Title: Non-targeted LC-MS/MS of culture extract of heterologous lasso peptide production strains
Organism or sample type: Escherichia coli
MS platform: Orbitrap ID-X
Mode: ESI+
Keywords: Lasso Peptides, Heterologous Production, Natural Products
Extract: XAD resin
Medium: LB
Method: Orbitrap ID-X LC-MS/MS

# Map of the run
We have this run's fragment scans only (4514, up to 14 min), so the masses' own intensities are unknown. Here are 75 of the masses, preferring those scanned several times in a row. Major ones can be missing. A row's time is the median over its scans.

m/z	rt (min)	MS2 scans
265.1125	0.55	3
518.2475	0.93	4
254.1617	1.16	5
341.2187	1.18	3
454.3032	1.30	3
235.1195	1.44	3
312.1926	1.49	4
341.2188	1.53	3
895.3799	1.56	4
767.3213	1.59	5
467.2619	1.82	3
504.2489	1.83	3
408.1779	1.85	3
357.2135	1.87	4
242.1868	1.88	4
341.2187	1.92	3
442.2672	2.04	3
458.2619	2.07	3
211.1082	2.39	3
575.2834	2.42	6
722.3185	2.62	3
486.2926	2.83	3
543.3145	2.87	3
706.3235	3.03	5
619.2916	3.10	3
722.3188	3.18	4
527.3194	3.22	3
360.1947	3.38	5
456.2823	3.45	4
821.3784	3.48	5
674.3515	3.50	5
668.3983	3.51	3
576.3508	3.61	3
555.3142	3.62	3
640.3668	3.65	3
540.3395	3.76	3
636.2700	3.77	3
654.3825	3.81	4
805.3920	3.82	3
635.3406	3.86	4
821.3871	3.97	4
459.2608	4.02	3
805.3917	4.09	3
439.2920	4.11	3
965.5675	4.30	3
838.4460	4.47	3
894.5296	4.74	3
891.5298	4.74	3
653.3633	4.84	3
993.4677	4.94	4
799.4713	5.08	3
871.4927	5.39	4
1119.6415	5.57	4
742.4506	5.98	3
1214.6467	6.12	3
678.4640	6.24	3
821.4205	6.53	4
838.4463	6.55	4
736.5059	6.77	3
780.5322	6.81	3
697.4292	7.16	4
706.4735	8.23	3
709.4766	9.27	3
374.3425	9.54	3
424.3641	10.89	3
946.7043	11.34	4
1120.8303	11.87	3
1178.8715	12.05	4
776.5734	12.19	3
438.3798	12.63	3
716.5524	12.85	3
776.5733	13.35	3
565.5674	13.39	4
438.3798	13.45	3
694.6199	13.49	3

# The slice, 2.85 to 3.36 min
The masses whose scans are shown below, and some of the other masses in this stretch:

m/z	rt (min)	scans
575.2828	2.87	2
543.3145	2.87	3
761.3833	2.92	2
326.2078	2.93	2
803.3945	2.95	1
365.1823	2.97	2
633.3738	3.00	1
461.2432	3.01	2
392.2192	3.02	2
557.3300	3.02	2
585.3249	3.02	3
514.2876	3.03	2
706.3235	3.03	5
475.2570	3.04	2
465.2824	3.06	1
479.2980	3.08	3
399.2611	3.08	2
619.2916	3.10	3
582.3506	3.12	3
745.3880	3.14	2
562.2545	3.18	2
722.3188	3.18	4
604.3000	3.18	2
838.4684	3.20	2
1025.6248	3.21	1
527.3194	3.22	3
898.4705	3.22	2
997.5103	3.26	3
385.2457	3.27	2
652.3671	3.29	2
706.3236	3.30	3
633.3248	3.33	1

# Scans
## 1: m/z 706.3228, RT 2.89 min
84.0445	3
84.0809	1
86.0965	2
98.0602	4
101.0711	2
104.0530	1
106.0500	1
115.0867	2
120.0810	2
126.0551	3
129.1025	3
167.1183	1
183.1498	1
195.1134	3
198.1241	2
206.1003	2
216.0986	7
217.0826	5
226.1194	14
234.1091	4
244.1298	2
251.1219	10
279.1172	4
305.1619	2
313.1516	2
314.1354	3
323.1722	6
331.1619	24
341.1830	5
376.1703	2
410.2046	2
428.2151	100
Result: C32H48N7O9S+; most likely C32H47N7O9S as [M+H]+. No structure assigned. Confidence 0.94. Likely class: Polypeptides.
Ranked candidates for C32H47N7O9S [M+H]+:
  CSCCC(N)C(=O)NC(Cc1ccccc1)C(=O)N1CCCC1C(=O)N1CCCC1C(=O)NC(CCC(N)=O)C(=O)NC(CO)C(=O)O (in silico), p=0.19
  something else, p=0.81
Peak assignments:
  m/z 226.1194 C10H16N3O3+
  m/z 251.1219 C13H19N2OS+
  m/z 323.1722 C15H23N4O4+
  m/z 331.1619 C13H23N4O6+
  m/z 341.1830 C15H25N4O5+
  m/z 428.2151 C18H30N5O7+

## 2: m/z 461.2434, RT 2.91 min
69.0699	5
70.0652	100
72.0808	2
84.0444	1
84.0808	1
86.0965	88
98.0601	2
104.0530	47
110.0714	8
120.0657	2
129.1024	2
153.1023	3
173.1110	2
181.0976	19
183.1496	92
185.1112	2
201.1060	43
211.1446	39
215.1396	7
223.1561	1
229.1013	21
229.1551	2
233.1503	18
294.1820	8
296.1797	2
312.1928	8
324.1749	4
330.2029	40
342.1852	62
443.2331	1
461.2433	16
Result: C20H37N4O6S+; most likely C20H36N4O6S as [M+H]+. No structure assigned. Confidence 0.99.
Peak assignments:
  m/z 69.0699 C5H9+
  m/z 70.0652 C4H8N+
  m/z 86.0965 C5H12N+
  m/z 104.0530 C4H10NS+
  m/z 110.0714 C5H8N3+
  m/z 181.0976 C9H13N2O2+
  m/z 183.1496 C10H19N2O+
  m/z 201.1060 C9H17N2OS+
  m/z 211.1446 C11H19N2O2+
  m/z 215.1396 C10H19N2O3+
  m/z 233.1503 C10H21N2O4+
  m/z 294.1820 C15H24N3O3+
  m/z 312.1928 C15H26N3O4+
  m/z 324.1749 C16H26N3O2S+
  m/z 330.2029 C15H28N3O5+
  m/z 342.1852 C16H28N3O3S+
  m/z 461.2433 C20H37N4O6S+ precursor

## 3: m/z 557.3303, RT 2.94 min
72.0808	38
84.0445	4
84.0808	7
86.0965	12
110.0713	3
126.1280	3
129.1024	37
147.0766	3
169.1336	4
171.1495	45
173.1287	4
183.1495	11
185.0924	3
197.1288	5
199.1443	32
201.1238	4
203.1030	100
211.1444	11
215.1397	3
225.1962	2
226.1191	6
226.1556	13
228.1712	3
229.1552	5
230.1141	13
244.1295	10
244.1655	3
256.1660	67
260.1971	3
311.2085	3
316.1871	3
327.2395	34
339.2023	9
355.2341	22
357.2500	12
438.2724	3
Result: C25H45N6O8+; most likely C25H44N6O8 as [M+H]+. No structure assigned. Confidence 0.86. Likely class: Polypeptides.
Peak assignments:
  m/z 72.0808 C4H10N+
  m/z 84.0808 C5H10N+
  m/z 86.0965 C5H12N+
  m/z 129.1024 C6H13N2O+
  m/z 169.1336 C9H17N2O+
  m/z 171.1495 C9H19N2O+
  m/z 183.1495 C10H19N2O+
  m/z 197.1288 C10H17N2O2+
  m/z 199.1443 C10H19N2O2+
  m/z 201.1238 C9H17N2O3+
  m/z 203.1030 C8H15N2O4+
  m/z 211.1444 C11H19N2O2+
  m/z 226.1191 C10H16N3O3+
  m/z 226.1556 C11H20N3O2+
  m/z 229.1552 C11H21N2O3+
  m/z 230.1141 C9H16N3O4+
  m/z 244.1295 C10H18N3O4+
  m/z 256.1660 C12H22N3O3+
  m/z 327.2395 C16H31N4O3+
  m/z 357.2500 C17H33N4O4+

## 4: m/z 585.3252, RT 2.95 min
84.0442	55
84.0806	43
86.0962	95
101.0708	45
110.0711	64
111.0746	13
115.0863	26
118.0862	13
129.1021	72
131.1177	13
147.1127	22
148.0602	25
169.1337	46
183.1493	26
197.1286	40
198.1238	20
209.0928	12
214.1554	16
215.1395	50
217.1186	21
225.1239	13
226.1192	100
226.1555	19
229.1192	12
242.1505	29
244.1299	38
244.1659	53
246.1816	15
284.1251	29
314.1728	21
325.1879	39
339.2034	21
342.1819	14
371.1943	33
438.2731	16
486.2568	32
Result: C26H45N6O9+; most likely C26H44N6O9 as [M+H]+. No structure assigned. A better scan would help confirm this. Confidence 0.80.
Peak assignments:
  m/z 84.0442 C4H6NO+
  m/z 84.0806 C5H10N+
  m/z 86.0962 C5H12N+
  m/z 101.0708 C4H9N2O+
  m/z 110.0711 C5H8N3+
  m/z 115.0863 C5H11N2O+
  m/z 118.0862 C5H12NO2+
  m/z 129.1021 C6H13N2O+
  m/z 131.1177 C6H15N2O+
  m/z 147.1127 C6H15N2O2+
  m/z 148.0602 C5H10NO4+
  m/z 169.1337 C9H17N2O+
  m/z 183.1493 C10H19N2O+
  m/z 197.1286 C10H17N2O2+
  m/z 198.1238 C9H16N3O2+
  m/z 209.0928 C10H13N2O3+
  m/z 214.1554 C10H20N3O2+
  m/z 215.1395 C10H19N2O3+
  m/z 217.1186 C9H17N2O4+
  m/z 225.1239 C11H17N2O3+
  m/z 226.1192 C10H16N3O3+
  m/z 226.1555 C11H20N3O2+
  m/z 242.1505 C11H20N3O3+
  m/z 244.1299 C10H18N3O4+
  m/z 244.1659 C11H22N3O3+
  m/z 246.1816 C11H24N3O3+
  m/z 284.1251 C12H18N3O5+
  m/z 325.1879 C15H25N4O4+
  m/z 339.2034 C16H27N4O4+
  m/z 342.1819 C21H26O4+•
  m/z 486.2568 C21H36N5O8+

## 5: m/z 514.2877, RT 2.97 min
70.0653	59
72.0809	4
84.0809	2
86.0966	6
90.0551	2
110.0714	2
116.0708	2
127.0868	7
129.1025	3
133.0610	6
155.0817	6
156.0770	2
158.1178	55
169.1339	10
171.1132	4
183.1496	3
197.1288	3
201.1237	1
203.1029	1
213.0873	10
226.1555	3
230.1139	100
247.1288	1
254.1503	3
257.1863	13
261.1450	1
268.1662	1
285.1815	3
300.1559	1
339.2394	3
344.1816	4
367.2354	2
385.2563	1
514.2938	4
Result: C23H40N5O8+; most likely C23H39N5O8 as [M+H]+. No structure assigned. A better scan would help confirm this. Confidence 0.83.
Ranked candidates for C23H39N5O8 [M+H]+:
  CC(C)CC(NC(=O)C(CCC(=O)O)NC(=O)CNC(=O)C1CCCN1C(=O)C(N)C(C)C)C(=O)O (in silico), p=0.07
  CCC(C)C(NC(=O)C(CCC(=O)O)NC(=O)CNC(=O)C1CCCN1C(=O)C(N)C(C)C)C(=O)O (in silico), p=0.03
  something else, p=0.90
Peak assignments:
  m/z 70.0653 C4H8N+
  m/z 72.0809 C4H10N+
  m/z 86.0966 C5H12N+
  m/z 127.0868 C6H11N2O+
  m/z 133.0610 C4H9N2O3+
  m/z 155.0817 C7H11N2O2+
  m/z 158.1178 C8H16NO2+
  m/z 169.1339 C9H17N2O+
  m/z 213.0873 C9H13N2O4+
  m/z 230.1139 C9H16N3O4+
  m/z 257.1863 C13H25N2O3+

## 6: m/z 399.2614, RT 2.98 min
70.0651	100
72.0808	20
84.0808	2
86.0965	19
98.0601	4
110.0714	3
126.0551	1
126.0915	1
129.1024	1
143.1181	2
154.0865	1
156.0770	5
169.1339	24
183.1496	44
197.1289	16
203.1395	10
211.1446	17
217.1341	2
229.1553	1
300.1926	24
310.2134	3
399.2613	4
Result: C19H35N4O5+; most likely C19H34N4O5 as [M+H]+. No structure assigned. Confidence 1.00. Likely class: Polypeptides.
Peak assignments:
  m/z 70.0651 C4H8N+
  m/z 72.0808 C4H10N+
  m/z 86.0965 C5H12N+
  m/z 156.0770 C6H10N3O2+
  m/z 169.1339 C9H17N2O+
  m/z 183.1496 C10H19N2O+
  m/z 197.1289 C10H17N2O2+
  m/z 203.1395 C9H19N2O3+
  m/z 211.1446 C11H19N2O2+
  m/z 300.1926 C14H26N3O4+
  m/z 399.2613 C19H35N4O5+ precursor

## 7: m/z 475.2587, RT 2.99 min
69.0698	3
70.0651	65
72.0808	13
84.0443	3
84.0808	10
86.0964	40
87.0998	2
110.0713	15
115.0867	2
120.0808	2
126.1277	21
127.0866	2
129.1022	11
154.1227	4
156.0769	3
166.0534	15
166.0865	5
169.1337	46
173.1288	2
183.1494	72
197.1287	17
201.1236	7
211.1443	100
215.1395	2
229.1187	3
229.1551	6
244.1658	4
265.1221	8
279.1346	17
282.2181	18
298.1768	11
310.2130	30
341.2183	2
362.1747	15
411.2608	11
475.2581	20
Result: C21H39N4O6S+; most likely C21H38N4O6S as [M+H]+. No structure assigned. Confidence 0.81.
Ranked candidates for C21H38N4O6S [M+H]+:
  CC(C)CC(NC(=O)C1CCCN1)C(=O)NC(C(=O)NC(CCS(C)=O)C(=O)O)C(C)C (in silico), p=0.11
  CCC(C)C(N)C(=O)N1CCCC1C(=O)NC(CCS(C)=O)C(=O)NC(C(=O)O)C(C)C (in silico), p=0.04
  something else, p=0.85
Peak assignments:
  m/z 70.0651 C4H8N+
  m/z 72.0808 C4H10N+
  m/z 84.0808 C5H10N+
  m/z 86.0964 C5H12N+
  m/z 110.0713 C5H8N3+
  m/z 126.1277 C8H16N+
  m/z 129.1022 C6H13N2O+
  m/z 166.0534 C5H12NO3S+
  m/z 166.0865 C9H12NO2+
  m/z 169.1337 C9H17N2O+
  m/z 183.1494 C10H19N2O+
  m/z 197.1287 C10H17N2O2+
  m/z 201.1236 C9H17N2O3+
  m/z 211.1443 C11H19N2O2+
  m/z 229.1551 C11H21N2O3+
  m/z 244.1658 C11H22N3O3+
  m/z 279.1346 C14H19N2O4+
  m/z 282.2181 C15H28N3O2+
  m/z 298.1768 C14H24N3O4+
  m/z 310.2130 C16H28N3O3+
  m/z 362.1747 C15H28N3O5S+
  m/z 411.2608 C20H35N4O5+
  m/z 475.2581 C21H39N4O6S+ precursor

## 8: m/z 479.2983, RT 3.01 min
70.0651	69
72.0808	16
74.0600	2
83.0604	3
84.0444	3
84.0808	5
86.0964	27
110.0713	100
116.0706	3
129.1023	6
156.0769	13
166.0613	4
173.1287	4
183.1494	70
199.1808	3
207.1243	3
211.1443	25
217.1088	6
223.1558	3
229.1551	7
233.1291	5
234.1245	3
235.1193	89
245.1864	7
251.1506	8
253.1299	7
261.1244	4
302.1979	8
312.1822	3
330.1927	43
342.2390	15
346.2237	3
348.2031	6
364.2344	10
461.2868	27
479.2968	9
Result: C23H39N6O5+; most likely C23H38N6O5 as [M+H]+. No structure assigned. Confidence 0.98. Likely class: Polypeptides.
Peak assignments:
  m/z 70.0651 C4H8N+
  m/z 72.0808 C4H10N+
  m/z 84.0808 C5H10N+
  m/z 86.0964 C5H12N+
  m/z 110.0713 C5H8N3+
  m/z 129.1023 C6H13N2O+
  m/z 156.0769 C6H10N3O2+
  m/z 173.1287 C8H17N2O2+
  m/z 183.1494 C10H19N2O+
  m/z 211.1443 C11H19N2O2+
  m/z 217.1088 C11H13N4O+
  m/z 229.1551 C11H21N2O3+
  m/z 233.1291 C13H17N2O2+
  m/z 235.1193 C11H15N4O2+
  m/z 245.1864 C12H25N2O3+
  m/z 251.1506 C12H19N4O2+
  m/z 253.1299 C11H17N4O3+
  m/z 302.1979 C16H24N5O+
  m/z 330.1927 C17H24N5O2+
  m/z 342.2390 C17H32N3O4+
  m/z 348.2031 C17H26N5O3+
  m/z 364.2344 C18H30N5O3+
  m/z 461.2868 C23H37N6O4+
  m/z 479.2968 C23H39N6O5+ precursor

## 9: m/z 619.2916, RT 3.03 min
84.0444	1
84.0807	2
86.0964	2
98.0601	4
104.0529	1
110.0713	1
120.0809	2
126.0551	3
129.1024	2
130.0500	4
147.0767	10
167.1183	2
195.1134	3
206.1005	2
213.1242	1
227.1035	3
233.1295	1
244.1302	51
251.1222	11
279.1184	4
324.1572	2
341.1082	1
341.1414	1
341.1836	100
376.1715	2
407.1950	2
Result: C29H43N6O7S+; most likely C29H42N6O7S as [M+H]+. No structure assigned. Confidence 0.96. Likely class: Polypeptides.
Ranked candidates for C29H42N6O7S [M+H]+:
  CSCCC(N)C(=O)NC(Cc1ccccc1)C(=O)N1CCCC1C(=O)N1CCCC1C(=O)NC(CCC(N)=O)C(=O)O (in silico), p=0.23
  something else, p=0.77
Peak assignments:
  m/z 130.0500 C5H8NO3+
  m/z 147.0767 C5H11N2O3+
  m/z 244.1302 C10H18N3O4+
  m/z 251.1222 C13H19N2OS+

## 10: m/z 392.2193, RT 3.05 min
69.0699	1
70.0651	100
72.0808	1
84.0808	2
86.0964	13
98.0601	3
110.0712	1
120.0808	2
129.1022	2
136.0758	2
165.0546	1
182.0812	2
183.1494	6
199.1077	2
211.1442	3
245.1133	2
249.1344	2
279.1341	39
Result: [M+H]+ of C20H29N3O5; a weak lead is Ile-Pro-Tyr, CCC(C)C(N)C(=O)N1CCCC1C(=O)NC(Cc1ccc(O)cc1)C(=O)O or something close to it. Confidence 0.53. Likely class: Carboxylic acids and derivatives.
Ranked candidates for C20H29N3O5 [M+H]+:
  Ile-Pro-Tyr, CCC(C)C(N)C(=O)N1CCCC1C(=O)NC(Cc1ccc(O)cc1)C(=O)O, p=0.29
  Leu-Pro-Tyr, CC(C)CC(N)C(=O)N1CCCC1C(=O)NC(Cc1ccc(O)cc1)C(=O)O, p=0.15
  something else, p=0.56
Peak assignments:
  m/z 70.0651 C4H8N+
  m/z 86.0964 C5H12N+
  m/z 183.1494 C10H19N2O+
  m/z 279.1341 C14H19N2O4+

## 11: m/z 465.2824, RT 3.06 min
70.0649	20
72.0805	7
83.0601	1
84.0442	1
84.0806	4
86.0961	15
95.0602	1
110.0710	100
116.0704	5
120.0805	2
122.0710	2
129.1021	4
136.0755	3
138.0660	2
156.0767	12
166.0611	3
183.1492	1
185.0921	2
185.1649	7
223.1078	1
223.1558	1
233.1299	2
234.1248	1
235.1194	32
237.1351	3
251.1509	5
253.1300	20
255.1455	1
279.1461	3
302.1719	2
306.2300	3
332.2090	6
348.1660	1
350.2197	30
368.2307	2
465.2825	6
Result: C22H37N6O5+; most likely C22H36N6O5 as [M+H]+. No structure assigned. Confidence 1.00. Likely class: Polypeptides.
Peak assignments:
  m/z 70.0649 C4H8N+
  m/z 72.0805 C4H10N+
  m/z 86.0961 C5H12N+
  m/z 110.0710 C5H8N3+
  m/z 116.0704 C5H10NO2+
  m/z 156.0767 C6H10N3O2+
  m/z 185.1649 C10H21N2O+
  m/z 235.1194 C11H15N4O2+
  m/z 251.1509 C12H19N4O2+
  m/z 253.1300 C11H17N4O3+
  m/z 332.2090 C17H26N5O2+
  m/z 350.2197 C17H28N5O3+
  m/z 465.2825 C22H37N6O5+ precursor

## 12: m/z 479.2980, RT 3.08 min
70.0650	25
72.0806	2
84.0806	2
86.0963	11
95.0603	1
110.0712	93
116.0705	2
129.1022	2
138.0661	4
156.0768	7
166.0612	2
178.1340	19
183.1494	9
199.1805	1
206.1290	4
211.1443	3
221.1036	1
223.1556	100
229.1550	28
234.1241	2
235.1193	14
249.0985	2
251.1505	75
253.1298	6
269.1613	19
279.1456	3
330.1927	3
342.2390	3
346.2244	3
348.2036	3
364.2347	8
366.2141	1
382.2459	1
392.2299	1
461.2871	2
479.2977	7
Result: C23H39N6O5+; most likely C23H38N6O5 as [M+H]+. No structure assigned. Confidence 0.95. Likely class: Polypeptides.
Peak assignments:
  m/z 70.0650 C4H8N+
  m/z 86.0963 C5H12N+
  m/z 110.0712 C5H8N3+
  m/z 138.0661 C6H8N3O+
  m/z 156.0768 C6H10N3O2+
  m/z 178.1340 C10H16N3+
  m/z 183.1494 C10H19N2O+
  m/z 206.1290 C11H16N3O+
  m/z 223.1556 C11H19N4O+
  m/z 229.1550 C11H21N2O3+
  m/z 235.1193 C11H15N4O2+
  m/z 251.1505 C12H19N4O2+
  m/z 253.1298 C11H17N4O3+
  m/z 269.1613 C12H21N4O3+
  m/z 364.2347 C18H30N5O3+
  m/z 479.2977 C23H39N6O5+ precursor

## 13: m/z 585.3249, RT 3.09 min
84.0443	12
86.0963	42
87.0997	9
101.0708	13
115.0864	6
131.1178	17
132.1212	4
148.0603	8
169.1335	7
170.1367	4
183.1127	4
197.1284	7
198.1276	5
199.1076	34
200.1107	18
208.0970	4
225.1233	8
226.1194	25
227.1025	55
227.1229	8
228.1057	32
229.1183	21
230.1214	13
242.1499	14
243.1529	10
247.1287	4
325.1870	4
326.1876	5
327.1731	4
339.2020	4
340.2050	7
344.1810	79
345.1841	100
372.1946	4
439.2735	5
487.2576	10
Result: C26H45N6O9+; most likely C26H44N6O9 as [M+H]+. No structure assigned. Confidence 1.00.
Peak assignments:
  m/z 84.0443 C4H6NO+
  m/z 86.0963 C5H12N+
  m/z 101.0708 C4H9N2O+
  m/z 115.0864 C5H11N2O+
  m/z 131.1178 C6H15N2O+
  m/z 148.0603 C5H10NO4+
  m/z 169.1335 C9H17N2O+
  m/z 197.1284 C10H17N2O2+
  m/z 198.1276 C14H16N+
  m/z 199.1076 C9H15N2O3+
  m/z 225.1233 C11H17N2O3+
  m/z 226.1194 C10H16N3O3+
  m/z 227.1025 C10H15N2O4+
  m/z 229.1183 C10H17N2O4+
  m/z 242.1499 C11H20N3O3+
  m/z 344.1810 C15H26N3O6+
  m/z 487.2576 C25H35N4O6+

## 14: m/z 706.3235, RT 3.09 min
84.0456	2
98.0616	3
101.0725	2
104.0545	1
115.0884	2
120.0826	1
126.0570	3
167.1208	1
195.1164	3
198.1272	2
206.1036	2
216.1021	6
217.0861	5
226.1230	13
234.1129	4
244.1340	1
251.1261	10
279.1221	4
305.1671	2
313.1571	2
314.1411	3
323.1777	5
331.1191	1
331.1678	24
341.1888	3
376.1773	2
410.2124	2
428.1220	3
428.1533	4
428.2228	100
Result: C32H48N7O9S+; most likely C32H47N7O9S as [M+H]+. No structure assigned. Confidence 0.94. Likely class: Polypeptides.
Ranked candidates for C32H47N7O9S [M+H]+:
  CSCCC(N)C(=O)NC(Cc1ccccc1)C(=O)N1CCCC1C(=O)N1CCCC1C(=O)NC(CCC(N)=O)C(=O)NC(CO)C(=O)O (in silico), p=0.19
  something else, p=0.81
Peak assignments:
  m/z 251.1261 C10H15N6O2+
  m/z 279.1221 C15H19O5+

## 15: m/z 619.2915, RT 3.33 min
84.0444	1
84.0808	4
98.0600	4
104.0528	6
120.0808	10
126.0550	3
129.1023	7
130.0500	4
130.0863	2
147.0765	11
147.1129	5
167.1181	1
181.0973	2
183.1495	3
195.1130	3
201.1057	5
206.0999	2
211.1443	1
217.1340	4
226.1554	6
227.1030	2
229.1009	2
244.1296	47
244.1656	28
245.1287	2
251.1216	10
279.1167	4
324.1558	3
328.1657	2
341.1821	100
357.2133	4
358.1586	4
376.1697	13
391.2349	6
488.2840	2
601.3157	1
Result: C29H43N6O7S+; most likely C29H42N6O7S as [M+H]+. No structure assigned. Confidence 0.98. Likely class: Polypeptides.
Ranked candidates for C29H42N6O7S [M+H]+:
  CSCCC(N)C(=O)NC(Cc1ccccc1)C(=O)N1CCCC1C(=O)N1CCCC1C(=O)NC(CCC(N)=O)C(=O)O (in silico), p=0.21
  something else, p=0.79
Peak assignments:
  m/z 104.0528 C4H10NS+
  m/z 120.0808 C8H10N+
  m/z 129.1023 C6H13N2O+
  m/z 130.0500 C5H8NO3+
  m/z 147.0765 C5H11N2O3+
  m/z 147.1129 C6H15N2O2+
  m/z 201.1057 C9H17N2OS+
  m/z 217.1340 C13H17N2O+
  m/z 226.1554 C11H20N3O2+
  m/z 244.1296 C10H18N3O4+
  m/z 244.1656 C11H22N3O3+
  m/z 251.1216 C13H19N2OS+
  m/z 341.1821 C15H25N4O5+
  m/z 391.2349 C20H31N4O4+

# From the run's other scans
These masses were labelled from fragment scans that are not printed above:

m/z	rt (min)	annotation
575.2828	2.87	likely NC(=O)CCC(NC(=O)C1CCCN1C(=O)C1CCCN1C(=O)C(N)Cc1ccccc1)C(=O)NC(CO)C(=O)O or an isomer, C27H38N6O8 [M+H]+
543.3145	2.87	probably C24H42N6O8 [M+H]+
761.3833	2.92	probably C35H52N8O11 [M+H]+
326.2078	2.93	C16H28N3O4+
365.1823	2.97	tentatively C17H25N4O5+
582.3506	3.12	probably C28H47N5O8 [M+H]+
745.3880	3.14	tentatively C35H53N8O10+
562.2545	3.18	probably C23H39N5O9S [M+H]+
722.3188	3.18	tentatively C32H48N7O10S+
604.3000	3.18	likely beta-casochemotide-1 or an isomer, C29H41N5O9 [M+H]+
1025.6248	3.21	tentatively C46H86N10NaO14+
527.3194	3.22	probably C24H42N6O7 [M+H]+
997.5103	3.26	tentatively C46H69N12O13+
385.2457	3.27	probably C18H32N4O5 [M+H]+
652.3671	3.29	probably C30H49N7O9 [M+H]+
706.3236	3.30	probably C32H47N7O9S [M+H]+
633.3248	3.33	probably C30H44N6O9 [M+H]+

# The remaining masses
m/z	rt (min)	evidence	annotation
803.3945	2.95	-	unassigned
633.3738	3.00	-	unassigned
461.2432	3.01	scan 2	probably C20H36N4O6S [M+H]+
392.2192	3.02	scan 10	tentatively Ile-Pro-Tyr or an isomer, C20H29N3O5 [M+H]+
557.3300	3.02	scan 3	probably C25H44N6O8 [M+H]+
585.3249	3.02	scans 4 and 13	probably C26H44N6O9 [M+H]+
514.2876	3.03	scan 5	probably C23H39N5O8 [M+H]+
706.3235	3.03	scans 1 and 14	probably C32H47N7O9S [M+H]+
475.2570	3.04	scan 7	probably C21H38N4O6S [M+H]+
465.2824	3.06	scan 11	probably C22H36N6O5 [M+H]+
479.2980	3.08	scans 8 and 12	probably C23H38N6O5 [M+H]+
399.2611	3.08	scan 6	probably C19H34N4O5 [M+H]+
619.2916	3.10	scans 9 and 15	probably C29H42N6O7S [M+H]+
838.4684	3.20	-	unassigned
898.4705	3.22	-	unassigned